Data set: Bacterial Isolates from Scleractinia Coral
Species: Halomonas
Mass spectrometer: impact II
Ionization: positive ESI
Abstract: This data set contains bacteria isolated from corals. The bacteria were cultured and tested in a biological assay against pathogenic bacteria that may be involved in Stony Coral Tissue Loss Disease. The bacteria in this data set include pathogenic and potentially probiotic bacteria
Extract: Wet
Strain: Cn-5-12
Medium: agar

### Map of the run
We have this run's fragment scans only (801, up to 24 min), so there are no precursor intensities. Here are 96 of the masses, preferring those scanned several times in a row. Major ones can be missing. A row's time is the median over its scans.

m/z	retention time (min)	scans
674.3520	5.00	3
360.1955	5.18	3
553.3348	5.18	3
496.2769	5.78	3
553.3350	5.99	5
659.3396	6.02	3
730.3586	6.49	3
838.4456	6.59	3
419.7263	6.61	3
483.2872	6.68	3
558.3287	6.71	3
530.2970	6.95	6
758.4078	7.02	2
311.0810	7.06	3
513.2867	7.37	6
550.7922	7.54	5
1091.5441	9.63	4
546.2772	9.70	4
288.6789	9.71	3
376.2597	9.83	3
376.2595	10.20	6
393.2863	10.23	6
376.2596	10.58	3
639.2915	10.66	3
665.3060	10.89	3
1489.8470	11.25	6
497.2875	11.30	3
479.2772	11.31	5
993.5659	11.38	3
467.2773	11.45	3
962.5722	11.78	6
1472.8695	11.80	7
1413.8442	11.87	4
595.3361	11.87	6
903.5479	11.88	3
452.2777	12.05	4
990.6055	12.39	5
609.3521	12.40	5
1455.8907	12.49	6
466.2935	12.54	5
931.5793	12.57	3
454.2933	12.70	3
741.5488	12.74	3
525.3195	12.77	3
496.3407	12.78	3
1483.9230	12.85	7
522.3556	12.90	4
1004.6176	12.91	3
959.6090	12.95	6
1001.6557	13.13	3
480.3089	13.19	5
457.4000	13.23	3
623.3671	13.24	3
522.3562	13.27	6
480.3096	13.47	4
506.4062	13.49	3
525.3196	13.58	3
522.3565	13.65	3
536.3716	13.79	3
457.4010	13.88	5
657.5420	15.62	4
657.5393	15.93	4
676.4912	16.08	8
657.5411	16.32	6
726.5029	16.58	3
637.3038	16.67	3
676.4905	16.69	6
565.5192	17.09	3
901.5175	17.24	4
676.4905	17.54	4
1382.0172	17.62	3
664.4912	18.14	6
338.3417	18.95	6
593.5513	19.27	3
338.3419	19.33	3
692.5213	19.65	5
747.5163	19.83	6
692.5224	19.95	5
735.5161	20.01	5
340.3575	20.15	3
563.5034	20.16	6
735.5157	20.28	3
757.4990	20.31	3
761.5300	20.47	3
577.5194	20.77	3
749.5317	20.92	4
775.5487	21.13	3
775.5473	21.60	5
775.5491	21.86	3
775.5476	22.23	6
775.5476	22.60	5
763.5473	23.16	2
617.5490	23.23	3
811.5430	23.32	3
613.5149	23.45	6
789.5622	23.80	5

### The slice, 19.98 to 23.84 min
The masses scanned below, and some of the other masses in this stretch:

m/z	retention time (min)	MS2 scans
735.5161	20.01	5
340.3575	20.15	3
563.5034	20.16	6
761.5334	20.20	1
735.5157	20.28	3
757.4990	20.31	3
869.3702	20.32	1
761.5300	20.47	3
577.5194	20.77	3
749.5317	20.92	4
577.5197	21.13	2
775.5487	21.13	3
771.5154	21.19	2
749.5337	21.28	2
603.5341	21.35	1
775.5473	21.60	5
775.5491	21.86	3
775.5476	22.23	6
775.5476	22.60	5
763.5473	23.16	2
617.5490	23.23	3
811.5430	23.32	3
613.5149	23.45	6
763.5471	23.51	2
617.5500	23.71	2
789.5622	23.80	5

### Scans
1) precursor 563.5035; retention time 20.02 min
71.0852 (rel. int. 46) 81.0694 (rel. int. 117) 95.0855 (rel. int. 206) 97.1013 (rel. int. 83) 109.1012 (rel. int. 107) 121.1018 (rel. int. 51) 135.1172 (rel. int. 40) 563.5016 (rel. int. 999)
Tentative composition C36H67O4+. Estimated probability 0.63.
Fragment ions: m/z 71.0852 C5H11+; m/z 81.0694 C6H9+; m/z 95.0855 C7H11+; m/z 97.1013 C7H13+; m/z 109.1012 C8H13+; m/z 121.1018 C9H13+; m/z 135.1172 C10H15+; m/z 563.5016 C36H67O4+ precursor

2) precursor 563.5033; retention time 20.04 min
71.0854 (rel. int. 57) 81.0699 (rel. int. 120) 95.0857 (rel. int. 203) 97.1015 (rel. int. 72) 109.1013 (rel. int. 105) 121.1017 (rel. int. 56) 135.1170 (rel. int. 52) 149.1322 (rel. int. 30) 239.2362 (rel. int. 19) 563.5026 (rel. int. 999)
Tentative composition C36H67O4+. Estimated probability 0.63.
Fragment ions: m/z 71.0854 C5H11+; m/z 81.0699 C6H9+; m/z 95.0857 C7H11+; m/z 97.1015 C7H13+; m/z 109.1013 C8H13+; m/z 121.1017 C9H13+; m/z 135.1170 C10H15+; m/z 149.1322 C11H17+; m/z 239.2362 C16H31O+; m/z 563.5026 C36H67O4+ precursor

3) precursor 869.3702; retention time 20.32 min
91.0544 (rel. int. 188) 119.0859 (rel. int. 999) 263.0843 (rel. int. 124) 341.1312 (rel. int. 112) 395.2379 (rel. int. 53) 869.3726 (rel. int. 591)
Tentative composition C53H59O7P2+. Estimated probability 0.53.
Fragment ions: m/z 91.0544 C7H7+; m/z 119.0859 C9H11+; m/z 263.0843 C14H16O3P+; m/z 341.1312 C20H22O3P+; m/z 395.2379 C29H31O+; m/z 869.3726 C53H59O7P2+ precursor

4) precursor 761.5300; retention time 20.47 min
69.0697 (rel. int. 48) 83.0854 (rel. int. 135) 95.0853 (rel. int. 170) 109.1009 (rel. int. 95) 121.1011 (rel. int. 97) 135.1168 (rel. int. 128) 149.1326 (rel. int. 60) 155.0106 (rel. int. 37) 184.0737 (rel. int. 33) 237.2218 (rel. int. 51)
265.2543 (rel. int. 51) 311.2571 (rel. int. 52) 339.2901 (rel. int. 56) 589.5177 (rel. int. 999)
Ion C41H78O10P+, likely [M+H]+ of C41H77O10P; structure open. Estimated probability 0.96. Likely class: Glycerophospholipids.
Fragment ions: m/z 69.0697 C5H9+; m/z 83.0854 C6H11+; m/z 95.0853 C7H11+; m/z 109.1009 C8H13+; m/z 121.1011 C9H13+; m/z 135.1168 C10H15+; m/z 149.1326 C11H17+; m/z 237.2218 C16H29O+; m/z 339.2901 C21H39O3+; m/z 589.5177 C38H69O4+

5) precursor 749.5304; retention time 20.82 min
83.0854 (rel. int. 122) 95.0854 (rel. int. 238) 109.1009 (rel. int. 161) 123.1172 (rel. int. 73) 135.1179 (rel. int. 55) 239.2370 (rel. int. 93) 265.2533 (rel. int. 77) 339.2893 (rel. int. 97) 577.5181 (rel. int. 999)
Tentative composition C40H78O10P+. A better scan would help confirm this. Estimated probability 0.55.
Fragment ions: m/z 83.0854 C6H11+; m/z 95.0854 C7H11+; m/z 109.1009 C8H13+; m/z 123.1172 C9H15+; m/z 135.1179 C10H15+; m/z 239.2370 C16H31O+; m/z 265.2533 C18H33O+; m/z 339.2893 C21H39O3+; m/z 577.5181 C37H69O4+

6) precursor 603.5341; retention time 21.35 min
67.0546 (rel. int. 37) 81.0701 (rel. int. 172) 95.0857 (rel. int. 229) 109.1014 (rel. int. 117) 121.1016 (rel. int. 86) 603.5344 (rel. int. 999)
Tentative composition C39H71O4+. Estimated probability 0.81.
Fragment ions: m/z 67.0546 C5H7+; m/z 81.0701 C6H9+; m/z 95.0857 C7H11+; m/z 109.1014 C8H13+; m/z 121.1016 C9H13+; m/z 603.5344 C39H71O4+ precursor

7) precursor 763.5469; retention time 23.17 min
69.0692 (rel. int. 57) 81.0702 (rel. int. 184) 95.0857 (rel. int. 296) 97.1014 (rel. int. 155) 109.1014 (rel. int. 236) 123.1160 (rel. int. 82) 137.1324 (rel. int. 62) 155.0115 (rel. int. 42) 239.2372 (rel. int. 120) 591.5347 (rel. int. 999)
Tentative composition C41H80O10P+. Estimated probability 0.70.
Fragment ions: m/z 69.0692 C5H9+; m/z 81.0702 C6H9+; m/z 95.0857 C7H11+; m/z 97.1014 C7H13+; m/z 109.1014 C8H13+; m/z 123.1160 C9H15+; m/z 137.1324 C10H17+; m/z 155.0115 C3H8O5P+; m/z 239.2372 C16H31O+; m/z 591.5347 C38H71O4+

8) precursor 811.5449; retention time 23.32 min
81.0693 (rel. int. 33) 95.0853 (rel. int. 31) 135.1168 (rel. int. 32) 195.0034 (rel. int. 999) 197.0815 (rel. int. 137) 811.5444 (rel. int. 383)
Tentative composition C43H81NaO10P+.
Fragment ions: m/z 195.0034 C3H9NaO6P+; m/z 197.0815 C10H13O4+; m/z 811.5444 C43H81NaO10P+ precursor

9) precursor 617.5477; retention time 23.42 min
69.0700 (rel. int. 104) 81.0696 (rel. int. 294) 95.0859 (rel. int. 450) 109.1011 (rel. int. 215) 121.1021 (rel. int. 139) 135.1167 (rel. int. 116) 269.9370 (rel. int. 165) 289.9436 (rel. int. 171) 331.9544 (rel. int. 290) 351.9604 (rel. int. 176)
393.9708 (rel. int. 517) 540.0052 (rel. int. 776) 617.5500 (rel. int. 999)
Small ions: 135.1167 C10H15+, 109.1011 C8H13+, 95.0859 C7H11+, 81.0696 C6H9+, 69.0700 C5H9+. No formula scored well. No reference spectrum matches.

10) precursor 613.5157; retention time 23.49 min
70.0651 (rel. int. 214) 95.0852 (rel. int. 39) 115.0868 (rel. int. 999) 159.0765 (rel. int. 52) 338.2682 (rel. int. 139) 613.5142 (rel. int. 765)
Ion C35H69N2O6+, likely [M+H]+ of C35H68N2O6; structure open. Estimated probability 0.84. Likely class: Carboxylic acids and derivatives. A better scan would help confirm this.
Structure candidates for C35H68N2O6 [M+H]+, most likely first: CCCCCCCCCCCCCC(O)CC(=O)OC(CCCCCCCCCCC)CC(=O)NC(CCCN)C(=O)O (in silico) 0.10; CC(C)CCCCCCCCCCC(O)CC(=O)OC(CCCCCCCCC(C)C)CC(=O)NC(CCCN)C(=O)O (in silico) 0.05; something else 0.85
Fragment ions: m/z 70.0651 C4H8N+; m/z 115.0868 C5H11N2O+; m/z 159.0765 C6H11N2O3+; m/z 338.2682 C20H36NO3+; m/z 613.5142 C35H69N2O6+ precursor

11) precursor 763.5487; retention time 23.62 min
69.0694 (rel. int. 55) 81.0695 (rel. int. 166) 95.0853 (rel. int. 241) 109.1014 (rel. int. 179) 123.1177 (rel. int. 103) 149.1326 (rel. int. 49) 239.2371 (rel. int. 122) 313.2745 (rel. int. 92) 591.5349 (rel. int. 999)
Ion C41H80O10P+, likely [M+H]+ of C41H79O10P; structure open. Estimated probability 0.70.
Fragment ions: m/z 69.0694 C5H9+; m/z 81.0695 C6H9+; m/z 95.0853 C7H11+; m/z 109.1014 C8H13+; m/z 123.1177 C9H15+; m/z 149.1326 C11H17+; m/z 239.2371 C16H31O+; m/z 313.2745 C19H37O3+; m/z 591.5349 C38H71O4+

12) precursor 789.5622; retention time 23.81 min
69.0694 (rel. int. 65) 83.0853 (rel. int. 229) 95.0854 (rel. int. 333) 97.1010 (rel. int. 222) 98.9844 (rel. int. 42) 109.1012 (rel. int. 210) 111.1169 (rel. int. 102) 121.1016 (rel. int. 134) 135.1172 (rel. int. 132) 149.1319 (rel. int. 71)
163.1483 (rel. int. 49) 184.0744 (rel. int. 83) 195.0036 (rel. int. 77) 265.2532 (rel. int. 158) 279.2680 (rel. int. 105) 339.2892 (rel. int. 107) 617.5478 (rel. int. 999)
The ion is C43H82O10P+. Estimated probability 0.99. Likely class: Glycerophospholipids.
Fragment ions: m/z 69.0694 C5H9+; m/z 83.0853 C6H11+; m/z 95.0854 C7H11+; m/z 97.1010 C7H13+; m/z 98.9844 H4O4P+; m/z 109.1012 C8H13+; m/z 111.1169 C8H15+; m/z 121.1016 C9H13+; m/z 135.1172 C10H15+; m/z 149.1319 C11H17+; m/z 163.1483 C12H19+; m/z 265.2532 C18H33O+; m/z 279.2680 C19H35O+; m/z 339.2892 C21H39O3+

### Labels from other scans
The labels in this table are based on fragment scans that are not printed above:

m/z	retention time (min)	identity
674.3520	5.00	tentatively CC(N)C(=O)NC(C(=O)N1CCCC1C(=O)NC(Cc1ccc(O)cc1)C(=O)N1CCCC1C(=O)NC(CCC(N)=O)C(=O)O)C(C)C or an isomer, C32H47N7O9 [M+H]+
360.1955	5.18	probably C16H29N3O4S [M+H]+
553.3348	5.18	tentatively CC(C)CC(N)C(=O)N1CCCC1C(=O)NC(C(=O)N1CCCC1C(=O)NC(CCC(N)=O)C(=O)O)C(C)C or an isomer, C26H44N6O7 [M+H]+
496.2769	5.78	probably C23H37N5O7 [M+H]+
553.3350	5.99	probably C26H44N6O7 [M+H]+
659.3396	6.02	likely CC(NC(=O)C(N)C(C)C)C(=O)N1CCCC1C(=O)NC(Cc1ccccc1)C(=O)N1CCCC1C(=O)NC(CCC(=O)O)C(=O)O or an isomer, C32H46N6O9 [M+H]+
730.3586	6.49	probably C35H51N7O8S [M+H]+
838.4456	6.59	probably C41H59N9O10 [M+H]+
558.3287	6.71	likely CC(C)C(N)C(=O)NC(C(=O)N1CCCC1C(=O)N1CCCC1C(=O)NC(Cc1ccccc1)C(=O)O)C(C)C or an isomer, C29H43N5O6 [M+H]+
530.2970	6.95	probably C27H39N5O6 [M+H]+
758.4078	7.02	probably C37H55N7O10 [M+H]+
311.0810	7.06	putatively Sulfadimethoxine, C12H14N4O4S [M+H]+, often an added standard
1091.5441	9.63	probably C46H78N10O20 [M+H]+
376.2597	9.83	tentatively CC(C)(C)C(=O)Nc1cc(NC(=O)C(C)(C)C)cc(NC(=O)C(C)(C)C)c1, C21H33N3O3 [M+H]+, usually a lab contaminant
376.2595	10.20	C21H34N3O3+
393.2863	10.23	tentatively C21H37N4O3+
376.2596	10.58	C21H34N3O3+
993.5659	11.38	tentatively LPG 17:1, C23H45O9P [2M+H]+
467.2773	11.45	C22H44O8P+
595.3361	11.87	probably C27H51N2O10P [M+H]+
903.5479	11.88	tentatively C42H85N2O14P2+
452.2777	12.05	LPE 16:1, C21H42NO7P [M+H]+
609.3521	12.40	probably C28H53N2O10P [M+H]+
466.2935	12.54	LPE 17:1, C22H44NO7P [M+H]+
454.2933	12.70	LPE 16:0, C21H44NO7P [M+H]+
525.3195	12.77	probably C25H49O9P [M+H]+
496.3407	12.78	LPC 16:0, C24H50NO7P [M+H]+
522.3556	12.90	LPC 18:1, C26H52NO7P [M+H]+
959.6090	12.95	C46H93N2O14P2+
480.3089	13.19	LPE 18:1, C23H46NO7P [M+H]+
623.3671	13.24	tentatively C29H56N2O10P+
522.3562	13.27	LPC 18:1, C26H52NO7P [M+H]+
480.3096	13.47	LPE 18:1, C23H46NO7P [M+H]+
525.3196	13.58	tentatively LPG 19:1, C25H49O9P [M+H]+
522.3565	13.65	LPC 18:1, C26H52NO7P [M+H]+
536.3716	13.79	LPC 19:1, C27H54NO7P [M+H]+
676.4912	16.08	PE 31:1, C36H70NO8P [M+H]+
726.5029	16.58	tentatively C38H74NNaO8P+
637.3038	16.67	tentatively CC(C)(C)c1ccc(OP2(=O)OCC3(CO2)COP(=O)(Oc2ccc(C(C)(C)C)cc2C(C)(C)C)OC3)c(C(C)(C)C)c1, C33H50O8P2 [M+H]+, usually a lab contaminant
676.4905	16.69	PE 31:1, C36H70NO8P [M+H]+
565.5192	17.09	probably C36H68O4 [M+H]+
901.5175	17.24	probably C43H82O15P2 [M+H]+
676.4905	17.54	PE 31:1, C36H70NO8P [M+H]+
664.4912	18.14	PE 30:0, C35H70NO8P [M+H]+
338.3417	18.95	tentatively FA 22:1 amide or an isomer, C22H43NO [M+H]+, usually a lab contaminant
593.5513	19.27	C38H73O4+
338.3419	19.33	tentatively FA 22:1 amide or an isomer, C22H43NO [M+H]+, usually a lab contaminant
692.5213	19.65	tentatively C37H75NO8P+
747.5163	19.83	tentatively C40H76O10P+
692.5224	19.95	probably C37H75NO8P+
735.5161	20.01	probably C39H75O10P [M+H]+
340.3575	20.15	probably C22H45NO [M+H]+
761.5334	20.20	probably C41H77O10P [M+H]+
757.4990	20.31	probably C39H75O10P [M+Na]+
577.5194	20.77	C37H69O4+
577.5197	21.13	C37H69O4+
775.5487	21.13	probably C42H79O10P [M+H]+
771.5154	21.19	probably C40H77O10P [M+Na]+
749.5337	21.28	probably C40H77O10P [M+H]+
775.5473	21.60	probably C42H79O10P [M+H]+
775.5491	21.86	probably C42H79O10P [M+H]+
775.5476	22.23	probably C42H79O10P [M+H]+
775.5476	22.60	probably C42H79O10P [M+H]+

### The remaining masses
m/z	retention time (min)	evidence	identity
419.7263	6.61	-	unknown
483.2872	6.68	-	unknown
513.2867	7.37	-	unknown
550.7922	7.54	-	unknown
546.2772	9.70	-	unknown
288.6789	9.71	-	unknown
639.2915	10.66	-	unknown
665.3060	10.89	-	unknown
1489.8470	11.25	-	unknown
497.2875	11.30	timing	probably [M+H]+ of the molecule that gives 993.5659 (tentatively LPG 17:1)
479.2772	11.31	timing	probably [M+H-H2O]+ of the molecule that gives 993.5659 (tentatively LPG 17:1)
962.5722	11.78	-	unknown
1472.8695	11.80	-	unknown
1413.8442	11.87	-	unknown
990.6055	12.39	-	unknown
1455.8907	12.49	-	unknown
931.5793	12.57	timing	probably [2M+H]+ of the molecule that gives 466.2935 (LPE 17:1)
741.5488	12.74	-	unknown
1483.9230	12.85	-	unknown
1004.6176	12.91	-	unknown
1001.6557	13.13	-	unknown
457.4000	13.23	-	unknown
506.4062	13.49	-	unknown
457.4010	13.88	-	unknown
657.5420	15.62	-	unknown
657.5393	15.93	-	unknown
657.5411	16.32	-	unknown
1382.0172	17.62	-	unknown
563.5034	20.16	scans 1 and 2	tentatively C36H67O4+
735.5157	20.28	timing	probably [M+H]+ of the molecule that gives 757.4990 (C39H75O10P)
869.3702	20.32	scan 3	tentatively C53H59O7P2+
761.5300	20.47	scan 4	probably C41H77O10P [M+H]+
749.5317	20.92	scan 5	tentatively C40H78O10P+
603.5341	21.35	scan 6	tentatively C39H71O4+
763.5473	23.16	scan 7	tentatively C41H80O10P+
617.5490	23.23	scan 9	unknown
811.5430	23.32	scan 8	tentatively C43H81NaO10P+
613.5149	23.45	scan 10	probably C35H68N2O6 [M+H]+
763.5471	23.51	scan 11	probably C41H79O10P [M+H]+
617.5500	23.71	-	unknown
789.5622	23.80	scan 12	C43H82O10P+

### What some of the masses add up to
- At 11.38 min, 3 masses probably come from one molecule, tentatively LPG 17:1 (C23H45O9P): 993.5659 [2M+H]+, 497.2875 [M+H]+ and 479.2772 [M+H-H2O]+.
- At 12.54 min, 2 masses probably come from one molecule, LPE 17:1 (C22H44NO7P): 466.2935 [M+H]+ and 931.5793 [2M+H]+.
- At 20.31 min, 2 masses probably come from one molecule, C39H75O10P: 757.4990 [M+Na]+ and 735.5157 [M+H]+.